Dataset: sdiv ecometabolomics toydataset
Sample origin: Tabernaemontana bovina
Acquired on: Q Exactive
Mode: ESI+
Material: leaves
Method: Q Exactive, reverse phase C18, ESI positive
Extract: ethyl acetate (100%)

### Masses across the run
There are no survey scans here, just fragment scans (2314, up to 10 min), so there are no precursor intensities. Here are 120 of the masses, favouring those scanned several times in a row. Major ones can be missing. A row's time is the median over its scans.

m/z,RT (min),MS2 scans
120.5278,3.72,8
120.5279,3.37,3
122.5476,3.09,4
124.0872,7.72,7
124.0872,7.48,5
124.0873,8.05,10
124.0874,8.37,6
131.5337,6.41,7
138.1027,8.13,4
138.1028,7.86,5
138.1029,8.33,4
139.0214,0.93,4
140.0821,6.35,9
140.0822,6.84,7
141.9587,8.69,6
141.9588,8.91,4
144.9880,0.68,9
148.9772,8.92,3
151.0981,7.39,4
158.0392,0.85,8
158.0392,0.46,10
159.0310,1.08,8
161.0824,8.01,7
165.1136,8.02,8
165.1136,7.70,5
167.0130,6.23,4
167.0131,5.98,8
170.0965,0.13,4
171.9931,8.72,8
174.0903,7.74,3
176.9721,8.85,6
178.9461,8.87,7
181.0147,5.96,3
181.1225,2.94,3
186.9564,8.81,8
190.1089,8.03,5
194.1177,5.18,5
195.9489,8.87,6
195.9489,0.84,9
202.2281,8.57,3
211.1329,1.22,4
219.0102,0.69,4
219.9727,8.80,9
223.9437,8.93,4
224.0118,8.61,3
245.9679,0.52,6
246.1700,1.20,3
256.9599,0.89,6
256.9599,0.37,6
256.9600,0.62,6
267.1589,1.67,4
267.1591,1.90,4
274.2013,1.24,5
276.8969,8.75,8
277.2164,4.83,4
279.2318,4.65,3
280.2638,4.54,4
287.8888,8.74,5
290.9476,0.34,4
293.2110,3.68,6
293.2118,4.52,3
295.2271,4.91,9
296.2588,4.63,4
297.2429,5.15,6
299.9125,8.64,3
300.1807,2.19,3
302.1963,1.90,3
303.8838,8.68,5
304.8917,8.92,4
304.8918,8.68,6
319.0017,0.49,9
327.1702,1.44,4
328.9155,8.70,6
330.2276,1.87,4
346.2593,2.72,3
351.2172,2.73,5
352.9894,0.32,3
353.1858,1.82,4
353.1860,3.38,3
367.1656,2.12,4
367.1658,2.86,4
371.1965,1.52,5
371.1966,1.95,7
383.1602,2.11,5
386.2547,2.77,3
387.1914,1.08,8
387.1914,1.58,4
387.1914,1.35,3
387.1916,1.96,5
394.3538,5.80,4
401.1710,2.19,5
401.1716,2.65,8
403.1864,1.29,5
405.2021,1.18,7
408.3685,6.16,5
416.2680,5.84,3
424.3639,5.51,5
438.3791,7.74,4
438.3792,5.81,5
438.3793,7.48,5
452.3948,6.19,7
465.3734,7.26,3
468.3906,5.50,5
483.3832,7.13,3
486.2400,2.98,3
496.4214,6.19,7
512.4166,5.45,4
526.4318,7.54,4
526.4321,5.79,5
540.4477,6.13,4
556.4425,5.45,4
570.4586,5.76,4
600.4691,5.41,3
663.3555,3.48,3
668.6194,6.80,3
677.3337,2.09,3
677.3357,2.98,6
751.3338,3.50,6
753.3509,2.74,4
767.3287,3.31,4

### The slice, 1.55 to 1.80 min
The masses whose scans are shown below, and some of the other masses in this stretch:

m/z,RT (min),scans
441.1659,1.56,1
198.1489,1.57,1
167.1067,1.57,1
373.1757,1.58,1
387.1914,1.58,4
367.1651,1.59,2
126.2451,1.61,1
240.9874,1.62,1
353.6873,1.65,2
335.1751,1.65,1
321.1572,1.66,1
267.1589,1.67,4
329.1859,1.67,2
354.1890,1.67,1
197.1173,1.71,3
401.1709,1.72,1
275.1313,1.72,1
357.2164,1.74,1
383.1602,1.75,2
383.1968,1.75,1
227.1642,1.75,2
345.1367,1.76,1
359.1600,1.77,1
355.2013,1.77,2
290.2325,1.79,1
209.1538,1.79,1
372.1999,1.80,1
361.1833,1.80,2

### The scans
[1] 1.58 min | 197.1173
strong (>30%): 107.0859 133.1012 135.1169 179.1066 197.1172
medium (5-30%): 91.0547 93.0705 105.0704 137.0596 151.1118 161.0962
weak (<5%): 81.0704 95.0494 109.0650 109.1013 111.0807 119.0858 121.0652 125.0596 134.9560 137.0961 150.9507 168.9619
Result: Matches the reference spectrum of Loliolide. Formula C11H16O3, ion [M+H]+, structure CC1(C)CC(O)CC2(C)OC(=O)C=C12. Class: Benzofurans.
Fragment ions:
81.0704 C6H9+
91.0547 C7H7+
93.0705 C7H9+
95.0494 C6H7O+
105.0704 C8H9+
107.0859 C8H11+
109.0650 C7H9O+
109.1013 C8H13+
119.0858 C9H11+
121.0652 C8H9O+
133.1012 C10H13+
135.1169 C10H15+
137.0596 C8H9O2+
137.0961 C9H13O+
151.1118 C10H15O+
161.0962 C11H13O+
179.1066 C11H15O2+
197.1172 C11H17O3+ (precursor)

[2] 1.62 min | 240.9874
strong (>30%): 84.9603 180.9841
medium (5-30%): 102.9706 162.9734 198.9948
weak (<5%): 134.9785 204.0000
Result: Likely inorganic or metal-containing ion. This scan alone may not settle the call. Confidence 0.78.

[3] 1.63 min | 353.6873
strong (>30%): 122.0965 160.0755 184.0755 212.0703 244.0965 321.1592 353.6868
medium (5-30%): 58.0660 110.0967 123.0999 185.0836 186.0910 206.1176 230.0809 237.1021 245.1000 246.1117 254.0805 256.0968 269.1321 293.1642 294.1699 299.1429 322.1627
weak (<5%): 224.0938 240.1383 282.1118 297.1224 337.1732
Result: Low-mass fragments fit 122.0965 C8H12N+, 110.0967 C7H12N+, 58.0660 C3H8N+.

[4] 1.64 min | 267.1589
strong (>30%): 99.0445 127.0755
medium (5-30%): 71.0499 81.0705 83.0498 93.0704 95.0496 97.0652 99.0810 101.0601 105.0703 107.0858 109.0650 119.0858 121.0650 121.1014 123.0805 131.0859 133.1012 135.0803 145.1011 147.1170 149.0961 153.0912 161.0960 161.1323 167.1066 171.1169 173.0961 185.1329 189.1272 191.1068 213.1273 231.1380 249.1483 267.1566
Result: Composition C15H23O4+; not identified further. Confidence 1.00.
Fragment ions:
71.0499 C4H7O+
81.0705 C6H9+
83.0498 C5H7O+
93.0704 C7H9+
95.0496 C6H7O+
97.0652 C6H9O+
99.0445 C5H7O2+
99.0810 C6H11O+
101.0601 C5H9O2+
105.0703 C8H9+
107.0858 C8H11+
109.0650 C7H9O+
119.0858 C9H11+
121.0650 C8H9O+
121.1014 C9H13+
123.0805 C8H11O+
127.0755 C7H11O2+
131.0859 C10H11+
133.1012 C10H13+
135.0803 C9H11O+
145.1011 C11H13+
147.1170 C11H15+
149.0961 C10H13O+
153.0912 C9H13O2+
161.0960 C11H13O+
161.1323 C12H17+
167.1066 C10H15O2+
171.1169 C13H15+
173.0961 C12H13O+
185.1329 C14H17+
189.1272 C13H17O+
191.1068 C12H15O2+
213.1273 C15H17O+
231.1380 C15H19O2+
249.1483 C15H21O3+

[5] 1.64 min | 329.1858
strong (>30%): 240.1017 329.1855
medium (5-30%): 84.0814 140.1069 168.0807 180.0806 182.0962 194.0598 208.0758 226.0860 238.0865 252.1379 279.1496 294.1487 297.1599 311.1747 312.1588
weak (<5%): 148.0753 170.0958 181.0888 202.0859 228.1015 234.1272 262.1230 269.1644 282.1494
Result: C19H25N2O3+; most likely C19H24N2O3 as [M+H]+. No structure assigned. Confidence 0.91.
Fragment ions:
84.0814 C5H10N+
140.1069 C8H14NO+
168.0807 C12H10N+
180.0806 C13H10N+
182.0962 C13H12N+
226.0860 C14H12NO2+
240.1017 C15H14NO2+
252.1379 C17H18NO+
262.1230 C18H16NO+
279.1496 C18H19N2O+
294.1487 C19H20NO2+
297.1599 C18H21N2O2+
311.1747 C19H23N2O2+
312.1588 C19H22NO3+
329.1855 C19H25N2O3+ (precursor)

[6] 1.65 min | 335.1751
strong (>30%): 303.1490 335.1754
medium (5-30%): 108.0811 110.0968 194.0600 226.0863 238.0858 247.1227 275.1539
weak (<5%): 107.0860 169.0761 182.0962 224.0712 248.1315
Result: C21H23N2O2+; most likely C21H22N2O2 as [M+H]+. No structure assigned. Confidence 0.84.
Fragment ions:
108.0811 C7H10N+
110.0968 C7H12N+
169.0761 C11H9N2+
182.0962 C13H12N+
194.0600 C13H8NO+
226.0863 C14H12NO2+
238.0858 C15H12NO2+
247.1227 C17H15N2+
275.1539 C19H19N2+
303.1490 C20H19N2O+
335.1754 C21H23N2O2+ (precursor)

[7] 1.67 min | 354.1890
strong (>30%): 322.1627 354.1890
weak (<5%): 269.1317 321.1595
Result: Best ion formula, uncertain: C21H25N2O3+. What was isolated is the M+1 isotope of that ion.

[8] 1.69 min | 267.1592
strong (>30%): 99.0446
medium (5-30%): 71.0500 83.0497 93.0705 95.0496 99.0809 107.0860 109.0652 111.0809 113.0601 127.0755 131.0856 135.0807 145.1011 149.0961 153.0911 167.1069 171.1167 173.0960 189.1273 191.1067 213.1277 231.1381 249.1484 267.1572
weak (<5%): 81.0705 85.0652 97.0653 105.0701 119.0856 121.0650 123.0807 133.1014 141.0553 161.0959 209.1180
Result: Composition C15H23O4+; not identified further. Confidence 1.00.
Fragment ions:
71.0500 C4H7O+
83.0497 C5H7O+
93.0705 C7H9+
95.0496 C6H7O+
97.0653 C6H9O+
99.0446 C5H7O2+
99.0809 C6H11O+
107.0860 C8H11+
109.0652 C7H9O+
111.0809 C7H11O+
113.0601 C6H9O2+
121.0650 C8H9O+
127.0755 C7H11O2+
131.0856 C10H11+
135.0807 C9H11O+
141.0553 C7H9O3+
145.1011 C11H13+
149.0961 C10H13O+
153.0911 C9H13O2+
161.0959 C11H13O+
167.1069 C10H15O2+
171.1167 C13H15+
173.0960 C12H13O+
189.1273 C13H17O+
191.1067 C12H15O2+
209.1180 C12H17O3+
213.1277 C15H17O+
231.1381 C15H19O2+
249.1484 C15H21O3+
267.1572 C15H23O4+ (precursor)

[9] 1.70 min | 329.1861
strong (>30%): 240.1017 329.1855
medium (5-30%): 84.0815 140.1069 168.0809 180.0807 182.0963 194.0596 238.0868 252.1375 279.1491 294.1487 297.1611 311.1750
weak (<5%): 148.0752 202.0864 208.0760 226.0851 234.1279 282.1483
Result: C19H25N2O3+; most likely C19H24N2O3 as [M+H]+. No structure assigned. Confidence 0.91.
Fragment ions:
84.0815 C5H10N+
140.1069 C8H14NO+
168.0809 C12H10N+
180.0807 C13H10N+
182.0963 C13H12N+
240.1017 C15H14NO2+
279.1491 C18H19N2O+
294.1487 C19H20NO2+
297.1611 C18H21N2O2+
311.1750 C19H23N2O2+
329.1855 C19H25N2O3+ (precursor)

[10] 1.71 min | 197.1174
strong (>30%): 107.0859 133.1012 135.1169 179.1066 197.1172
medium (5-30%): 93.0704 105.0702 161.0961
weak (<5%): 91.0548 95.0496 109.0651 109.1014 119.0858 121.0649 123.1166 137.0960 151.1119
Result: [M+H]+ of Loliolide (C11H16O3); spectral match. CC1(C)CC(O)CC2(C)OC(=O)C=C12 Regioisomers cannot be ruled out by MS2.
Fragment ions:
91.0548 C7H7+
93.0704 C7H9+
95.0496 C6H7O+
105.0702 C8H9+
107.0859 C8H11+
109.0651 C7H9O+
109.1014 C8H13+
119.0858 C9H11+
121.0649 C8H9O+
123.1166 C9H15+
133.1012 C10H13+
135.1169 C10H15+
137.0960 C9H13O+
151.1119 C10H15O+
161.0961 C11H13O+
179.1066 C11H15O2+
197.1172 C11H17O3+ (precursor)

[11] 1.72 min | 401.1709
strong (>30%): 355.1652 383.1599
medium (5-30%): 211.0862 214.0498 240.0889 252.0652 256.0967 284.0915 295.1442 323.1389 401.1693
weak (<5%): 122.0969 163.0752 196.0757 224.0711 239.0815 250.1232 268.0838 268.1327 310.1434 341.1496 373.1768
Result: C21H25N2O6+; most likely C21H24N2O6 as [M+H]+. No structure assigned. Confidence 0.95.
Fragment ions:
211.0862 C13H11N2O+
214.0498 C12H8NO3+
252.0652 C15H10NO3+
256.0967 C15H14NO3+
284.0915 C16H14NO4+
295.1442 C18H19N2O2+
323.1389 C19H19N2O3+
355.1652 C20H23N2O4+
383.1599 C21H23N2O5+
401.1693 C21H25N2O6+ (precursor)

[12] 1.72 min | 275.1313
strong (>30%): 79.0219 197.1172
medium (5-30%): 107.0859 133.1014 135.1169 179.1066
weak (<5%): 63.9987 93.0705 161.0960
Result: Tentative formulas, best first: C13H23O4S+ 0.87. If right, neutral C13H22O4S, [M+H]+. Assuming C13H23O4S+: assigned product ions: 197.1172 C11H17O3+, 179.1066 C11H15O2+, 161.0960 C11H13O+, 135.1169 C10H15+, 133.1014 C10H13+, 107.0859 C8H11+, 79.0219 C2H7OS+.

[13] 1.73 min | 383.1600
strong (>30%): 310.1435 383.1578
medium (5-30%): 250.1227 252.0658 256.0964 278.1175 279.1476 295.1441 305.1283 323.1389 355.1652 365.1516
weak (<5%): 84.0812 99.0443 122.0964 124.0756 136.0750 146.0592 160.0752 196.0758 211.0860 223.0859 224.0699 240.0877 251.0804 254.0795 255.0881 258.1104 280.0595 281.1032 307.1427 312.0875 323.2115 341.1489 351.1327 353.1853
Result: Neutral losses: H2O to 365.1516, CO to 355.1652, C2H4O2 to 323.1389. Low-mass fragments fit 122.0964 C8H12N+, 84.0812 C5H10N+.

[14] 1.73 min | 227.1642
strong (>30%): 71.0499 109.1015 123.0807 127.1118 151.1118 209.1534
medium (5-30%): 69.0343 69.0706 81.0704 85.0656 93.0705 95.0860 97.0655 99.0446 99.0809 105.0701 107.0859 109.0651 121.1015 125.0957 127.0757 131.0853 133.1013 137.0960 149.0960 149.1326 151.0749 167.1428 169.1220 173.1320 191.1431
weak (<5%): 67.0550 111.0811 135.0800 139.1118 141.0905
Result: Composition C13H23O3+; not identified further. Confidence 1.00.
Fragment ions:
69.0343 C4H5O+
69.0706 C5H9+
71.0499 C4H7O+
81.0704 C6H9+
85.0656 C5H9O+
93.0705 C7H9+
95.0860 C7H11+
97.0655 C6H9O+
99.0446 C5H7O2+
99.0809 C6H11O+
105.0701 C8H9+
107.0859 C8H11+
109.0651 C7H9O+
109.1015 C8H13+
111.0811 C7H11O+
121.1015 C9H13+
123.0807 C8H11O+
125.0957 C8H13O+
127.0757 C7H11O2+
127.1118 C8H15O+
131.0853 C10H11+
133.1013 C10H13+
137.0960 C9H13O+
149.0960 C10H13O+
149.1326 C11H17+
151.1118 C10H15O+
167.1428 C11H19O+
169.1220 C10H17O2+
191.1431 C13H19O+
209.1534 C13H21O2+

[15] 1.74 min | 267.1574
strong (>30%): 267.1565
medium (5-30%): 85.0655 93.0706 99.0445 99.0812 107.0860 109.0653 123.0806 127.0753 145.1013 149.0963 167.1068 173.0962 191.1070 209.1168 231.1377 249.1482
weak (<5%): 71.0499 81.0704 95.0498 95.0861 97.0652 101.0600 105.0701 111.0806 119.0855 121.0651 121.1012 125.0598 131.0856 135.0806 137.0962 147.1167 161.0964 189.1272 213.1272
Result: Neutral losses: H2O to 249.1482, 2 H2O to 231.1377, 3 H2O to 213.1272. Low-mass fragments fit 147.1167 C11H15+, 145.1013 C11H13+, 131.0856 C10H11+, 121.1012 C9H13+, 119.0855 C9H11+, 105.0701 C8H9+, 99.0812 C6H11O+, 99.0445 C5H7O2+, 97.0652 C6H9O+, 95.0861 C7H11+, 85.0655 C5H9O+, 81.0704 C6H9+, 71.0499 C4H7O+. Tentative formulas, best first: C13H24NaO4+ 0.16.

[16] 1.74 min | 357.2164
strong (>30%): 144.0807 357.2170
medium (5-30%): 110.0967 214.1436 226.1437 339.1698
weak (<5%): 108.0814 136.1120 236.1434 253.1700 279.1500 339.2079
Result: C21H29N2O3+; most likely C21H28N2O3 as [M+H]+. No structure assigned. Confidence 0.97. Likely class: Corynanthean-type alkaloids.
Fragment ions:
108.0814 C7H10N+
110.0967 C7H12N+
144.0807 C10H10N+
214.1436 C11H20NO3+
226.1437 C12H20NO3+
253.1700 C17H21N2+
339.2079 C21H27N2O2+
357.2170 C21H29N2O3+ (precursor)
Candidates for C21H28N2O3 [M+H]+, with the chance of each:
CCC1CN2CCc3c([nH]c4ccccc34)C2CC1C(CO)C(=O)OC 0.50
other 0.50

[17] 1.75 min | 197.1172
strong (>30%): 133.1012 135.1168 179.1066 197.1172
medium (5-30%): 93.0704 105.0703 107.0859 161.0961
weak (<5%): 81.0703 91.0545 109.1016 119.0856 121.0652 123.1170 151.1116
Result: Level 2: Loliolide | C11H16O3 | [M+H]+ | CC1(C)CC(O)CC2(C)OC(=O)C=C12 No standard was run, so an isomer is possible. Class: Organoheterocyclic compounds > Benzofurans.
Fragment ions:
81.0703 C6H9+
91.0545 C7H7+
93.0704 C7H9+
105.0703 C8H9+
107.0859 C8H11+
109.1016 C8H13+
119.0856 C9H11+
121.0652 C8H9O+
123.1170 C9H15+
133.1012 C10H13+
135.1168 C10H15+
151.1116 C10H15O+
161.0961 C11H13O+
179.1066 C11H15O2+
197.1172 C11H17O3+ (precursor)

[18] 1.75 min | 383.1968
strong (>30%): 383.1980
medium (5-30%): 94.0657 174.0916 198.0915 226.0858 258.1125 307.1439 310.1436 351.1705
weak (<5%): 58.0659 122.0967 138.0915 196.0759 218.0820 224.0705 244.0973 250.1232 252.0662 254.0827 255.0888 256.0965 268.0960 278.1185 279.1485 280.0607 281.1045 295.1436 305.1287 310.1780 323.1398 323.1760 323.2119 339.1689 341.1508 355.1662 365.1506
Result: Composition C22H27N2O4+; not identified further. Confidence 1.00.
Fragment ions:
58.0659 C3H8N+
94.0657 C6H8N+
122.0967 C8H12N+
138.0915 C8H12NO+
174.0916 C11H12NO+
196.0759 C13H10NO+
198.0915 C13H12NO+
224.0705 C14H10NO2+
226.0858 C14H12NO2+
244.0973 C14H14NO3+
250.1232 C17H16NO+
252.0662 C15H10NO3+
254.0827 C15H12NO3+
256.0965 C15H14NO3+
258.1125 C15H16NO3+
278.1185 C18H16NO2+
279.1485 C18H19N2O+
295.1436 C18H19N2O2+
307.1439 C19H19N2O2+
310.1436 C19H20NO3+
323.1398 C19H19N2O3+
323.1760 C20H23N2O2+
341.1508 C19H21N2O4+
351.1705 C21H23N2O3+
355.1662 C20H23N2O4+
383.1980 C22H27N2O4+ (precursor)

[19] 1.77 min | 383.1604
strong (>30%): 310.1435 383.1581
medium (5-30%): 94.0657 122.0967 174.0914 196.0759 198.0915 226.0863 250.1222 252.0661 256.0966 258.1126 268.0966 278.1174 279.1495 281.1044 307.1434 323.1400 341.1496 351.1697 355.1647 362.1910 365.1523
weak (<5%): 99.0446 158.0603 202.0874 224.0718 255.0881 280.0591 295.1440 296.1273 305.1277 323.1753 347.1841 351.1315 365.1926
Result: C21H23N2O5+; most likely C21H22N2O5 as [M+H]+. No structure assigned. Confidence 0.82.
Fragment ions:
94.0657 C6H8N+
99.0446 C5H7O2+
122.0967 C8H12N+
158.0603 C10H8NO+
174.0914 C11H12NO+
196.0759 C13H10NO+
198.0915 C13H12NO+
202.0874 C12H12NO2+
224.0718 C14H10NO2+
226.0863 C14H12NO2+
250.1222 C17H16NO+
252.0661 C15H10NO3+
256.0966 C15H14NO3+
258.1126 C15H16NO3+
268.0966 C16H14NO3+
278.1174 C18H16NO2+
279.1495 C18H19N2O+
281.1044 C17H15NO3+•
295.1440 C18H19N2O2+
305.1277 C19H17N2O2+
307.1434 C19H19N2O2+
310.1435 C19H20NO3+
323.1400 C19H19N2O3+
341.1496 C19H21N2O4+
355.1647 C20H23N2O4+
365.1523 C21H21N2O4+
383.1581 C21H23N2O5+ (precursor)

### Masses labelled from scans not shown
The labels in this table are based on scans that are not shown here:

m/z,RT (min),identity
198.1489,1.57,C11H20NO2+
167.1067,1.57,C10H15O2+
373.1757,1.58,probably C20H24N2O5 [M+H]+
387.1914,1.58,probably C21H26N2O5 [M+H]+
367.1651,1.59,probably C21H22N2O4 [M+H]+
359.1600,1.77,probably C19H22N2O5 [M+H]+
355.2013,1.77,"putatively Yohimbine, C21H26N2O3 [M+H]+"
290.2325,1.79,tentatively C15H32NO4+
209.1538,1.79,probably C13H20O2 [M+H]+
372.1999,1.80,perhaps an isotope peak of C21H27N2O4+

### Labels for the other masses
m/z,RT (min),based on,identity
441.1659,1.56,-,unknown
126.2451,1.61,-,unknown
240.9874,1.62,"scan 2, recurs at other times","probably an inorganic or metal-containing ion (perhaps background, or a peak's tail)"
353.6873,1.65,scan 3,unknown
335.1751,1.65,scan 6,probably C21H22N2O2 [M+H]+
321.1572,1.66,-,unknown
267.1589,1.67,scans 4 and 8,C15H23O4+
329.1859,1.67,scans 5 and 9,probably C19H24N2O3 [M+H]+
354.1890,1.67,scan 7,perhaps an isotope peak of C21H25N2O3+
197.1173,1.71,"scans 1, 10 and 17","putatively Loliolide, C11H16O3 [M+H]+"
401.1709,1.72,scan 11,probably C21H24N2O6 [M+H]+
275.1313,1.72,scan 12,unknown
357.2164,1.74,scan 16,probably C21H28N2O3 [M+H]+
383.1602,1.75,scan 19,probably C21H22N2O5 [M+H]+
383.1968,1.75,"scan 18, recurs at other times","C22H27N2O4+ (perhaps background, or a peak's tail)"
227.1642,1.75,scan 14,C13H23O3+
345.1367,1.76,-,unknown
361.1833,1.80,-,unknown